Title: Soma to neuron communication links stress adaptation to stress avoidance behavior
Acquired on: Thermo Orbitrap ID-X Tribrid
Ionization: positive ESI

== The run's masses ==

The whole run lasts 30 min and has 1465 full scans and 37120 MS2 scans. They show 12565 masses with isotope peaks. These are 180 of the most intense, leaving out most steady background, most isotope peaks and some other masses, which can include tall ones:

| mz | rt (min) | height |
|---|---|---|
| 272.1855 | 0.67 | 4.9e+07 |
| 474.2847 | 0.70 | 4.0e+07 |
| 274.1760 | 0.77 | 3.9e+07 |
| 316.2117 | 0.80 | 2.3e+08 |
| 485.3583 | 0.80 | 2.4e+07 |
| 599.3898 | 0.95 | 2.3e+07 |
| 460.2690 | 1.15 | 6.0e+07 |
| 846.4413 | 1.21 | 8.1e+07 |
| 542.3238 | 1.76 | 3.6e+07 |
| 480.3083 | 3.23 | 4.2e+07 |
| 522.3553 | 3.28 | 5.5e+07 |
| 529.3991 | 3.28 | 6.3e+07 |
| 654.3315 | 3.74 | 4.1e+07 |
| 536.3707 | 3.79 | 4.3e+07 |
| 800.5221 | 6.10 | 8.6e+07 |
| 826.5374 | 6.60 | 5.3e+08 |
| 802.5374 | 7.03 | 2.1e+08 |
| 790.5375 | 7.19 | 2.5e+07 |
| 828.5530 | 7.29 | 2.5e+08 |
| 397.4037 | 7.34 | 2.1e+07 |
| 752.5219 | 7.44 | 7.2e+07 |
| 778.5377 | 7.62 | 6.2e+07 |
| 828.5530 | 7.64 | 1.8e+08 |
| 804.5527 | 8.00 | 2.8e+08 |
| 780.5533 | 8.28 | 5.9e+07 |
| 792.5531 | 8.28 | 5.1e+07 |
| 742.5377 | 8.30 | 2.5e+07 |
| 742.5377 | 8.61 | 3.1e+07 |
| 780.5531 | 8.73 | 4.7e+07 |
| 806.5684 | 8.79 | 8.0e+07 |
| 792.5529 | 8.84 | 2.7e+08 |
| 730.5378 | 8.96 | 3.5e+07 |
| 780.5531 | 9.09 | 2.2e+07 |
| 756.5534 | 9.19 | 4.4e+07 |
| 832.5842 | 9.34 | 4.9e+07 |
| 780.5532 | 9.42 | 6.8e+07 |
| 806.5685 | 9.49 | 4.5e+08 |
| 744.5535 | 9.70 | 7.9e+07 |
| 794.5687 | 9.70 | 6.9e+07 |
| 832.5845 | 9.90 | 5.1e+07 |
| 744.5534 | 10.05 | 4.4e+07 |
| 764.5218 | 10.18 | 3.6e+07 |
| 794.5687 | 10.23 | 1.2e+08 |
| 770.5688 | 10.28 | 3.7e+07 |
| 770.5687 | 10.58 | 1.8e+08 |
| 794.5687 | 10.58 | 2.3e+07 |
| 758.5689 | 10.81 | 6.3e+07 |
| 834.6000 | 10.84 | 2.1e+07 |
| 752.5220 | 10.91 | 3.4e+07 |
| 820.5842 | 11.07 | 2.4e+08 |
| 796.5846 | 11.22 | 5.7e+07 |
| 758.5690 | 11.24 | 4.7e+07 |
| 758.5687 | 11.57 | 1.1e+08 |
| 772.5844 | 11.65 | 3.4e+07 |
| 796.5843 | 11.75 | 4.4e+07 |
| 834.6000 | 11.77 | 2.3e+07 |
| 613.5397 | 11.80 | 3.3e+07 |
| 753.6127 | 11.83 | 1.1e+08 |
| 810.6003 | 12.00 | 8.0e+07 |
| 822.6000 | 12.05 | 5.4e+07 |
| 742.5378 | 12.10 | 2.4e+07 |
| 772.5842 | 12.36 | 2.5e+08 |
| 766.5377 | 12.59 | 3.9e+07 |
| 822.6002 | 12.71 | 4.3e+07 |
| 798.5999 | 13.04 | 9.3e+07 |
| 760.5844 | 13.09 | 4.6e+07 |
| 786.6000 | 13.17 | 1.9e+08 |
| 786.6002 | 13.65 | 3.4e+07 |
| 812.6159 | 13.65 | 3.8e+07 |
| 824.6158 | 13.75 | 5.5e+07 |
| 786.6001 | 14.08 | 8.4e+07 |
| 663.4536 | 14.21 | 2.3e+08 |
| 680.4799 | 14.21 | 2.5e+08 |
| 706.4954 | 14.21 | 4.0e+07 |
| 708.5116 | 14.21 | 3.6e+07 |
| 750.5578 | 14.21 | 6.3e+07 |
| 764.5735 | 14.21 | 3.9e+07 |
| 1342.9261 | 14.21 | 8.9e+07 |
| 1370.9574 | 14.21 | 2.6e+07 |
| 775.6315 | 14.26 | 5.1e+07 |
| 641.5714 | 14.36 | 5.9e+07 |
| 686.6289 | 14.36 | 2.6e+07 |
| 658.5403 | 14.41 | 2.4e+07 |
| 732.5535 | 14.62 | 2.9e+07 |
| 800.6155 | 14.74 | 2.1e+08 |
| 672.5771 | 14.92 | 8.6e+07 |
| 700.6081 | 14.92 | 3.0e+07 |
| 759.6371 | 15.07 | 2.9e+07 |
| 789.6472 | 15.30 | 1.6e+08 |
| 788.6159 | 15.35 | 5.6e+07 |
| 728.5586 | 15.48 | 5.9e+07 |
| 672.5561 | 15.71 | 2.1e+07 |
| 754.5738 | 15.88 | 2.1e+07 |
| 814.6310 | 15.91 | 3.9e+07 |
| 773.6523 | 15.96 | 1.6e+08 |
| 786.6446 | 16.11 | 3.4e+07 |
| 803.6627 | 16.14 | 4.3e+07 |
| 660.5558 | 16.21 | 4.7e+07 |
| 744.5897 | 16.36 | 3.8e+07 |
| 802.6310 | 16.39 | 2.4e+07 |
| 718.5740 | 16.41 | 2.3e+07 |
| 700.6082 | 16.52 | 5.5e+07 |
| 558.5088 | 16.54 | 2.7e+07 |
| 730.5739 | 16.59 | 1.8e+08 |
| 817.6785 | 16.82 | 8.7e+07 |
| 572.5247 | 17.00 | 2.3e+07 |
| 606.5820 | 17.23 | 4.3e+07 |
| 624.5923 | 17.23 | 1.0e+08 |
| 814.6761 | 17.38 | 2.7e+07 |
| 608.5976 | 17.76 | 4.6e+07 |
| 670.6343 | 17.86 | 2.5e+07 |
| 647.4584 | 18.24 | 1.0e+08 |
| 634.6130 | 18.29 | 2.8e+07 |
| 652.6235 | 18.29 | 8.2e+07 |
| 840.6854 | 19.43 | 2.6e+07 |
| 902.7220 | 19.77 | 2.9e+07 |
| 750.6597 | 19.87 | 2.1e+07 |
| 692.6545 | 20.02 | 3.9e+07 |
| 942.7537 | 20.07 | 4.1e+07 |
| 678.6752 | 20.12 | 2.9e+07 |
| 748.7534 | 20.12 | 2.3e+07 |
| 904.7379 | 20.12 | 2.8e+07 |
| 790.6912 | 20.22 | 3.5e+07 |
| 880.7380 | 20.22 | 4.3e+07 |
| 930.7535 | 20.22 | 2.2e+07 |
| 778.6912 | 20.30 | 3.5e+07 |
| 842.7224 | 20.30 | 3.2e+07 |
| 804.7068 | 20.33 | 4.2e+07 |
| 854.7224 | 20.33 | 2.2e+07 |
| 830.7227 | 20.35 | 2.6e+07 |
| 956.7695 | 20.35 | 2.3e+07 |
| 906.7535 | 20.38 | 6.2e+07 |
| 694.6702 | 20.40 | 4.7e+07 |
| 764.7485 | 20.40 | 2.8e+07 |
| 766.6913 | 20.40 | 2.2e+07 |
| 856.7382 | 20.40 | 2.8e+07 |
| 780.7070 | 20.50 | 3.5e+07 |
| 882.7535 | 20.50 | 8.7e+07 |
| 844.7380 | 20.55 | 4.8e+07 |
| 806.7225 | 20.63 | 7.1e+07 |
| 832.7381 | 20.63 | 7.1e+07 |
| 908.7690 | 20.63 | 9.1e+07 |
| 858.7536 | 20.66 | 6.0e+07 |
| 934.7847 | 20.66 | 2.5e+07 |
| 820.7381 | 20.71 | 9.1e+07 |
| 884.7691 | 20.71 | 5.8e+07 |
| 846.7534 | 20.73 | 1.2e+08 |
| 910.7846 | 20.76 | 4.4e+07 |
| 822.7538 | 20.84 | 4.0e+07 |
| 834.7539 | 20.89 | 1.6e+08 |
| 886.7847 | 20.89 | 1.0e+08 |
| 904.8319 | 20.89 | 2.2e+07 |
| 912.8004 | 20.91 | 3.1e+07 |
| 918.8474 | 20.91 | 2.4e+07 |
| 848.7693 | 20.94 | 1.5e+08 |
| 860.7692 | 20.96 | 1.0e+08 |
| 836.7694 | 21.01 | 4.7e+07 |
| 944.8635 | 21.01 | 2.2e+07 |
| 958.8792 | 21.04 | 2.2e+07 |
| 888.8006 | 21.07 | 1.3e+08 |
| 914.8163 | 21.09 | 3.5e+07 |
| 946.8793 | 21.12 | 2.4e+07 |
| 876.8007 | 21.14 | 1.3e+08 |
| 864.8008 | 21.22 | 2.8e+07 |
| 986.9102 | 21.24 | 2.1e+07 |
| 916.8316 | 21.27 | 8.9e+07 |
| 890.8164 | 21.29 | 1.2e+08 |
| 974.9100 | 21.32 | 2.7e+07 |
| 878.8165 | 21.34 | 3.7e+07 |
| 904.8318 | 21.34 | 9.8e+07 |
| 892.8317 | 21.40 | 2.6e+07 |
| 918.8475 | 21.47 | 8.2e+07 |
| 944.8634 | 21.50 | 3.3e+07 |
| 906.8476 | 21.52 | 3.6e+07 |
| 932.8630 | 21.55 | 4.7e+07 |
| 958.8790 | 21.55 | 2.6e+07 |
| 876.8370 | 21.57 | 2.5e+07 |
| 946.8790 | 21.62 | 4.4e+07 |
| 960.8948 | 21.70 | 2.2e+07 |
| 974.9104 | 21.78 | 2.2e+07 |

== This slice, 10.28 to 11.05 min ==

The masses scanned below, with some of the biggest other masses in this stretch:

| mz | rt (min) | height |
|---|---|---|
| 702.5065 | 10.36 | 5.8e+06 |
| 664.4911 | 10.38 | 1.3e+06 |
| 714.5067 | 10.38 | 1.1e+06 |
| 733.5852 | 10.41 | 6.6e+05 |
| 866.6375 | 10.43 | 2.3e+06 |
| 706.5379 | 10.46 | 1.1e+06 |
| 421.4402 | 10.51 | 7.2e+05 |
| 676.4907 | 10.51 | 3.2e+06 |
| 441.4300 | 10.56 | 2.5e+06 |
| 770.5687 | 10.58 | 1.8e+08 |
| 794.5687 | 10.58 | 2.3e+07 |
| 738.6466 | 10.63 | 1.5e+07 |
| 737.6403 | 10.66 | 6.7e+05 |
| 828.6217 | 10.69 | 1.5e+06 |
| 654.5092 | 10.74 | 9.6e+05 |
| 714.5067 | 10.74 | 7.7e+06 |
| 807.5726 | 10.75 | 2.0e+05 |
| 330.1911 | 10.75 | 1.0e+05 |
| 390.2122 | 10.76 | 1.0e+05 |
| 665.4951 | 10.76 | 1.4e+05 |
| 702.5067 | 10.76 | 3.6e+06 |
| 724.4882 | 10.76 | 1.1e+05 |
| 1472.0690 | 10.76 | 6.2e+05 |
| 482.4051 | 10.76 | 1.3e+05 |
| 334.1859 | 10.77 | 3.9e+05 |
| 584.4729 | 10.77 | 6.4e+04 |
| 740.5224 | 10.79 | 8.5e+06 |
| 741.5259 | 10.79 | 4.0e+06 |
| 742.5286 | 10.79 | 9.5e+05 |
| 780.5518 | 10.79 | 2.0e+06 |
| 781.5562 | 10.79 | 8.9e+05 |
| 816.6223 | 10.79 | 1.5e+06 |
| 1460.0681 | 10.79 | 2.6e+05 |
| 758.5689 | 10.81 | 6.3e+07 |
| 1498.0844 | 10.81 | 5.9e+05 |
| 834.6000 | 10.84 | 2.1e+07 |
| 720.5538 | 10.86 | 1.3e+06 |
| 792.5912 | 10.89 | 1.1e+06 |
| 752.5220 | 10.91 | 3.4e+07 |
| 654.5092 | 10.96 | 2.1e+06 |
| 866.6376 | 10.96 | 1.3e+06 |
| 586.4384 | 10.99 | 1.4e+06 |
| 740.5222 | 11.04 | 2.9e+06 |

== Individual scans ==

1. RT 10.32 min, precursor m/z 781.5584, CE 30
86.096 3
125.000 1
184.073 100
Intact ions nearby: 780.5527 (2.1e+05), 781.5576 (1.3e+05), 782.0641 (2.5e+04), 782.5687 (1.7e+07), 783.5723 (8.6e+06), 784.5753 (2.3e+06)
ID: Tentatively the lipid PC 36:5 (C44H78NO8P, [M+H]+). What was isolated is the M+1 isotope of that ion.

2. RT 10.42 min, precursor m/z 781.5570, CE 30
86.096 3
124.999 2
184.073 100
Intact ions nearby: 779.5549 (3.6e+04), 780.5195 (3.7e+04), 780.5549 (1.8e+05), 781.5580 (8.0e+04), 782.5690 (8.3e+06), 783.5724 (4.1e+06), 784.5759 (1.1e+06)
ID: [M+H]+ of C44H78NO8P; a weak lead is PE-NMe2(15:0/22:5(7Z,10Z,13Z,16Z,19Z)), CCC=CCC=CCC=CCC=CCC=CCCCCCC(=O)OC(COC(=O)CCCCCCCCCCCCCC)COP(=O)(O)OCCN(C)C or something close to it. Likely class: Glycerophospholipids. What was isolated is the M+1 isotope of that ion.

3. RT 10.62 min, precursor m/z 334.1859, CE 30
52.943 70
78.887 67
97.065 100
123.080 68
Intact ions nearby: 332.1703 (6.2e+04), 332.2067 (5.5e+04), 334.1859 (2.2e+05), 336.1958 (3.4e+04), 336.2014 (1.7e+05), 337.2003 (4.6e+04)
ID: The ion is C15H28NO7+. A better scan would help confirm this.
Peak formulas, by exact mass:
  97.065: C6H9O+
  123.080: C8H11O+

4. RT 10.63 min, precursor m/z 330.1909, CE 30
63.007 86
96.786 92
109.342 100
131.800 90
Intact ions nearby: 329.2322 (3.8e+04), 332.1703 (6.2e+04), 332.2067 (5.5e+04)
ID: Best ion formula, uncertain: C16H28NO6+. A better scan would help confirm this. Some main peaks are unassigned, so the spectrum may be mixed.

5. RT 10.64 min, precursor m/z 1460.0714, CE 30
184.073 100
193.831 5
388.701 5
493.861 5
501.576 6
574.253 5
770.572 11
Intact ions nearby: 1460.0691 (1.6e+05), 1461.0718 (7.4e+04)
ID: Best ion formula, uncertain: C80H153N2O16P2+.
Peak formulas, by exact mass:
  184.073: C5H15NO4P+

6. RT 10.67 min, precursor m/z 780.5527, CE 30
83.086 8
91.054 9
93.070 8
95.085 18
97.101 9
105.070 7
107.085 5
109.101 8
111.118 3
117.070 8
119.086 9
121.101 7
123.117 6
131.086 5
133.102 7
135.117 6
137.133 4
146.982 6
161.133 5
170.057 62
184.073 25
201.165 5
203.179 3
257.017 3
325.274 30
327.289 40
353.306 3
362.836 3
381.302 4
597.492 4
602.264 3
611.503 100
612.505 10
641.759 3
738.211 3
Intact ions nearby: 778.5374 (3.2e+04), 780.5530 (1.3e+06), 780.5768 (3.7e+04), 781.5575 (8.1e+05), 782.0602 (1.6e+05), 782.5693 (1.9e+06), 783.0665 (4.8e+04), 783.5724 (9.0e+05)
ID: [M+H]+ of C44H78NO8P; a weak lead is PE-NMe2(15:0/22:5(7Z,10Z,13Z,16Z,19Z)), CCC=CCC=CCC=CCC=CCC=CCCCCCC(=O)OC(COC(=O)CCCCCCCCCCCCCC)COP(=O)(O)OCCN(C)C or something close to it. Likely class: Glycerophospholipids.
Chance of each structure for C44H78NO8P [M+H]+:
  PE-NMe2(15:0/22:5(7Z,10Z,13Z,16Z,19Z)), CCC=CCC=CCC=CCC=CCC=CCCCCCC(=O)OC(COC(=O)CCCCCCCCCCCCCC)COP(=O)(O)OCCN(C)C, p=9%
  PE-NMe2(22:5(7Z,10Z,13Z,16Z,19Z)/15:0), CCC=CCC=CCC=CCC=CCC=CCCCCCC(=O)OCC(COP(=O)(O)OCCN(C)C)OC(=O)CCCCCCCCCCCCCC, p=9%
  CCC=CCC=CCC=CCC=CCC=CCCCC(=O)OC(COC(=O)CCCCCCCCCCCCCCCC)COP(=O)(O)OCCN(C)C (in silico), p=6%
  other, p=76%
Peak formulas, by exact mass:
  83.086: C6H11+
  91.054: C7H7+
  93.070: C7H9+
  95.085: C7H11+
  97.101: C7H13+
  105.070: C8H9+
  107.085: C8H11+
  109.101: C8H13+
  117.070: C9H9+
  119.086: C9H11+
  121.101: C9H13+
  123.117: C9H15+
  131.086: C10H11+
  133.102: C10H13+
  135.117: C10H15+
  137.133: C10H17+
  161.133: C12H17+
  170.057: C4H13NO4P+
  184.073: C5H15NO4P+
  325.274: C20H37O3+
  327.289: C20H39O3+
  611.503: C40H67O4+ (C4H12NO4P lost)

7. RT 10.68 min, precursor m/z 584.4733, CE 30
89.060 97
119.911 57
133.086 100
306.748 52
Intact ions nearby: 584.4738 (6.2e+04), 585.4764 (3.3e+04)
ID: [M+NH4]+ of C30H62O9; a weak lead is CCCCCCCCCCCCCCOCCOCCOCCOCCOCCOCCOCCOCCO or something close to it.
Chance of each structure for C30H62O9 [M+NH4]+:
  CCCCCCCCCCCCCCOCCOCCOCCOCCOCCOCCOCCOCCO, p=42%
  CCCCCCCCOCCOCCOCCOCCOCCOCCOCCOCCOCCCCCC, p=5%
  CCCCCCCOCCOCCOCCOCCOCCOCCOCCOCCOCCCCCCC, p=4%
  other, p=49%
Peak formulas, by exact mass:
  89.060: C4H9O2+
  133.086: C6H13O3+

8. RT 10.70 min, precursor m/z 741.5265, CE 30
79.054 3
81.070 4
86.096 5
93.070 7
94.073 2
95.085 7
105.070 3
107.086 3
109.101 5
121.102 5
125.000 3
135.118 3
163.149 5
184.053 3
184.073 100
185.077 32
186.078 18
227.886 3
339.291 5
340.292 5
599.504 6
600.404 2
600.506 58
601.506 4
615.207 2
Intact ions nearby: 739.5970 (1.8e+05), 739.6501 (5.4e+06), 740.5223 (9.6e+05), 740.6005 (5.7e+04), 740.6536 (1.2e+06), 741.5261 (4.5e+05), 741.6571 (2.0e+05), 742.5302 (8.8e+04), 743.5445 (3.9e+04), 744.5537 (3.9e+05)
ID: The ion is C41H75NO8P+. What was isolated is the M+1 isotope of that ion.

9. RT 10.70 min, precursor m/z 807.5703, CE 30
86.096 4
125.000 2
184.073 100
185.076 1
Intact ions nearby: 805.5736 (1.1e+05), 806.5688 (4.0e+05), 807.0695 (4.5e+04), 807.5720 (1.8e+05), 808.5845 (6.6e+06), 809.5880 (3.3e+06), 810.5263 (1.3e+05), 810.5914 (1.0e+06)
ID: Likely the lipid PC 38:6 (C46H80NO8P, [M+H]+). What was isolated is the M+1 isotope of that ion.

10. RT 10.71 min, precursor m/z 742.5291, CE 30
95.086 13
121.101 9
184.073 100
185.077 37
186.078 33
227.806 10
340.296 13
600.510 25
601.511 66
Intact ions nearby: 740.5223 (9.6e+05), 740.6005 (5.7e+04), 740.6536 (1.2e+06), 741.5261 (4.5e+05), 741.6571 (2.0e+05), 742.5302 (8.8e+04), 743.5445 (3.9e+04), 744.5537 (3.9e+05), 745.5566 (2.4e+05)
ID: Best ion formula, uncertain: C41H75NO8P+. What was isolated is the M+2 isotope of that ion.

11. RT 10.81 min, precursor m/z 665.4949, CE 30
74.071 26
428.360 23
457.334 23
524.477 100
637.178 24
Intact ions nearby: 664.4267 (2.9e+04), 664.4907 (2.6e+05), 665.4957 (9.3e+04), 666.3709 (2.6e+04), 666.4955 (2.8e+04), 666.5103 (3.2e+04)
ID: The ion is C35H71NO8P+. What was isolated is the M+1 isotope of that ion.

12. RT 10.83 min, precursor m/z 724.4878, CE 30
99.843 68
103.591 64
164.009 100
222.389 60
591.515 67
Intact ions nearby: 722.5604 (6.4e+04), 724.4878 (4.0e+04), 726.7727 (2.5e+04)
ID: Best ion formula, uncertain: C38H72NNaO8P+. A better scan would help confirm this. Some main peaks are unassigned, so the spectrum may be mixed.

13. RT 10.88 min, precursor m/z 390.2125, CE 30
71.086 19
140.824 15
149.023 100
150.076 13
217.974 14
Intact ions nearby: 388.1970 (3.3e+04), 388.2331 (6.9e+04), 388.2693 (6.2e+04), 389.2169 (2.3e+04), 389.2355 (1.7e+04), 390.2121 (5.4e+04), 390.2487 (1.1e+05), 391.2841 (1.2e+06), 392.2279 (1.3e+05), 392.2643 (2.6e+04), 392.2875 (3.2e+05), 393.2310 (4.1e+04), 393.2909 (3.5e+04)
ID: Best ion formula, uncertain: C18H32NO8+. A better scan would help confirm this. The spectrum may be mixed.
Peak formulas, by exact mass:
  71.086: C5H11+
  149.023: C8H5O3+
  150.076: C5H12NO4+

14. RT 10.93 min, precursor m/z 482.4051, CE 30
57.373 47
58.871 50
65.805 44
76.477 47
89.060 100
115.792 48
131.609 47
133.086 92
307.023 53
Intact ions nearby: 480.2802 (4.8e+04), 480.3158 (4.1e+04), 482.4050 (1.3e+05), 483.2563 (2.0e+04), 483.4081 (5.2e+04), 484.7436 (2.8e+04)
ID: The ion is C25H56NO7+. A better scan would help confirm this. Some main peaks are unassigned, so the spectrum may be mixed.

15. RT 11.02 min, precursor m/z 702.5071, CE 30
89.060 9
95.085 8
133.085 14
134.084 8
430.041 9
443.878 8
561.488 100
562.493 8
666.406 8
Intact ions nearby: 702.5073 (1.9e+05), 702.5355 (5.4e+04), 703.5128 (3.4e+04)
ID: Lipid: PE 33:2 (C38H72NO8P, [M+H]+).
Peak formulas, by exact mass:
  95.085: C7H11+
  561.488: C36H65O4+ (C2H8NO4P lost)

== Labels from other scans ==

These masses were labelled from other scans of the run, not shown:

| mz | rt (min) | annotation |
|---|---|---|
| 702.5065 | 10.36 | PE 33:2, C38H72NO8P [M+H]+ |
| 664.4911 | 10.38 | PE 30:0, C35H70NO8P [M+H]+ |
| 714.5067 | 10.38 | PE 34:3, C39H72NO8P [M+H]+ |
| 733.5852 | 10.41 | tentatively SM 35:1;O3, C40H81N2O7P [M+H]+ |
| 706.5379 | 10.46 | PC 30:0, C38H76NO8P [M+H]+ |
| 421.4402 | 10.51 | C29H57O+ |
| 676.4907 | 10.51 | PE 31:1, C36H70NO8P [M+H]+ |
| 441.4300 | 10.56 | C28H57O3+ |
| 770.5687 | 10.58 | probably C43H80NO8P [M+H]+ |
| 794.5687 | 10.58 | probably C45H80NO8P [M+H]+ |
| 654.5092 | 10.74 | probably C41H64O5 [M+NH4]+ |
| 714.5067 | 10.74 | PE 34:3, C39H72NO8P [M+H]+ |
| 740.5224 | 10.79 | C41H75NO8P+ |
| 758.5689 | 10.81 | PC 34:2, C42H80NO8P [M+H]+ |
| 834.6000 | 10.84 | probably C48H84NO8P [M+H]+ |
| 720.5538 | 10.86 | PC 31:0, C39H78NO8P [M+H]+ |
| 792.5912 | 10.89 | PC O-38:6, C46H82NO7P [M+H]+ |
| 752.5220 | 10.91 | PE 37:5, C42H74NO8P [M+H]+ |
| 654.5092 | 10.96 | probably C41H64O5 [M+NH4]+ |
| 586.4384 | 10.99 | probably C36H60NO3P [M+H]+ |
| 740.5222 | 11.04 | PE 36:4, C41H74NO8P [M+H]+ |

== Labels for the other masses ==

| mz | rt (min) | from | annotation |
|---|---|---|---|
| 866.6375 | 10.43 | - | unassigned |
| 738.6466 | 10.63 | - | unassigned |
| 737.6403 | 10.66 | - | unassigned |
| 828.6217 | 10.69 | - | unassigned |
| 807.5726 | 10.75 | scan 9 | perhaps an isotope peak of C46H81NO8P+ |
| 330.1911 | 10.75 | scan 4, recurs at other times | tentatively C16H28NO6+ (the spectrum may be mixed) (perhaps background, or a peak's tail) |
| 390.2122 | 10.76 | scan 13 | tentatively C18H32NO8+ (the spectrum may be mixed) |
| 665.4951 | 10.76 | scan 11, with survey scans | probably an isotope peak of 664.4910 |
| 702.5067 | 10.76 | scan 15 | PE 33:2, C38H72NO8P [M+H]+ |
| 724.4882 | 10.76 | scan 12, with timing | probably [M+Na]+ of the molecule that gives 702.5067 (PE 33:2) |
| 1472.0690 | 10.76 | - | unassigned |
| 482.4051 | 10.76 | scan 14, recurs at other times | probably C25H56NO7+ (the spectrum may be mixed) (perhaps background, or a peak's tail) |
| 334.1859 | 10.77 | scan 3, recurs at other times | probably C15H28NO7+ (perhaps background, or a peak's tail) |
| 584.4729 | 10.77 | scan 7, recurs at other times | tentatively CCCCCCCCCCCCCCOCCOCCOCCOCCOCCOCCOCCOCCO or an isomer, C30H62O9 [M+NH4]+, usually a lab contaminant (perhaps background, or a peak's tail) |
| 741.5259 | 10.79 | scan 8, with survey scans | probably an isotope peak of 740.5224 |
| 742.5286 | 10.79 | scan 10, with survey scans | probably an isotope peak of 740.5224 |
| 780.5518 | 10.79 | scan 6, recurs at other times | tentatively PE-NMe2(15:0/22:5(7Z,10Z,13Z,16Z,19Z)) or an isomer, C44H78NO8P [M+H]+ (perhaps background, or a peak's tail) |
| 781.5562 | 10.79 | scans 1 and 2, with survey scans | probably an isotope peak of 780.5518 |
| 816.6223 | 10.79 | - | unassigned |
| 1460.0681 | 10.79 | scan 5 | tentatively C80H153N2O16P2+ |
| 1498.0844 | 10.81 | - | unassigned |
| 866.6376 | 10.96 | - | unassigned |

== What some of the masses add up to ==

- At 10.76 min, 2 masses probably come from one molecule, PE 33:2 (C38H72NO8P): 702.5067 [M+H]+ and 724.4882 [M+Na]+.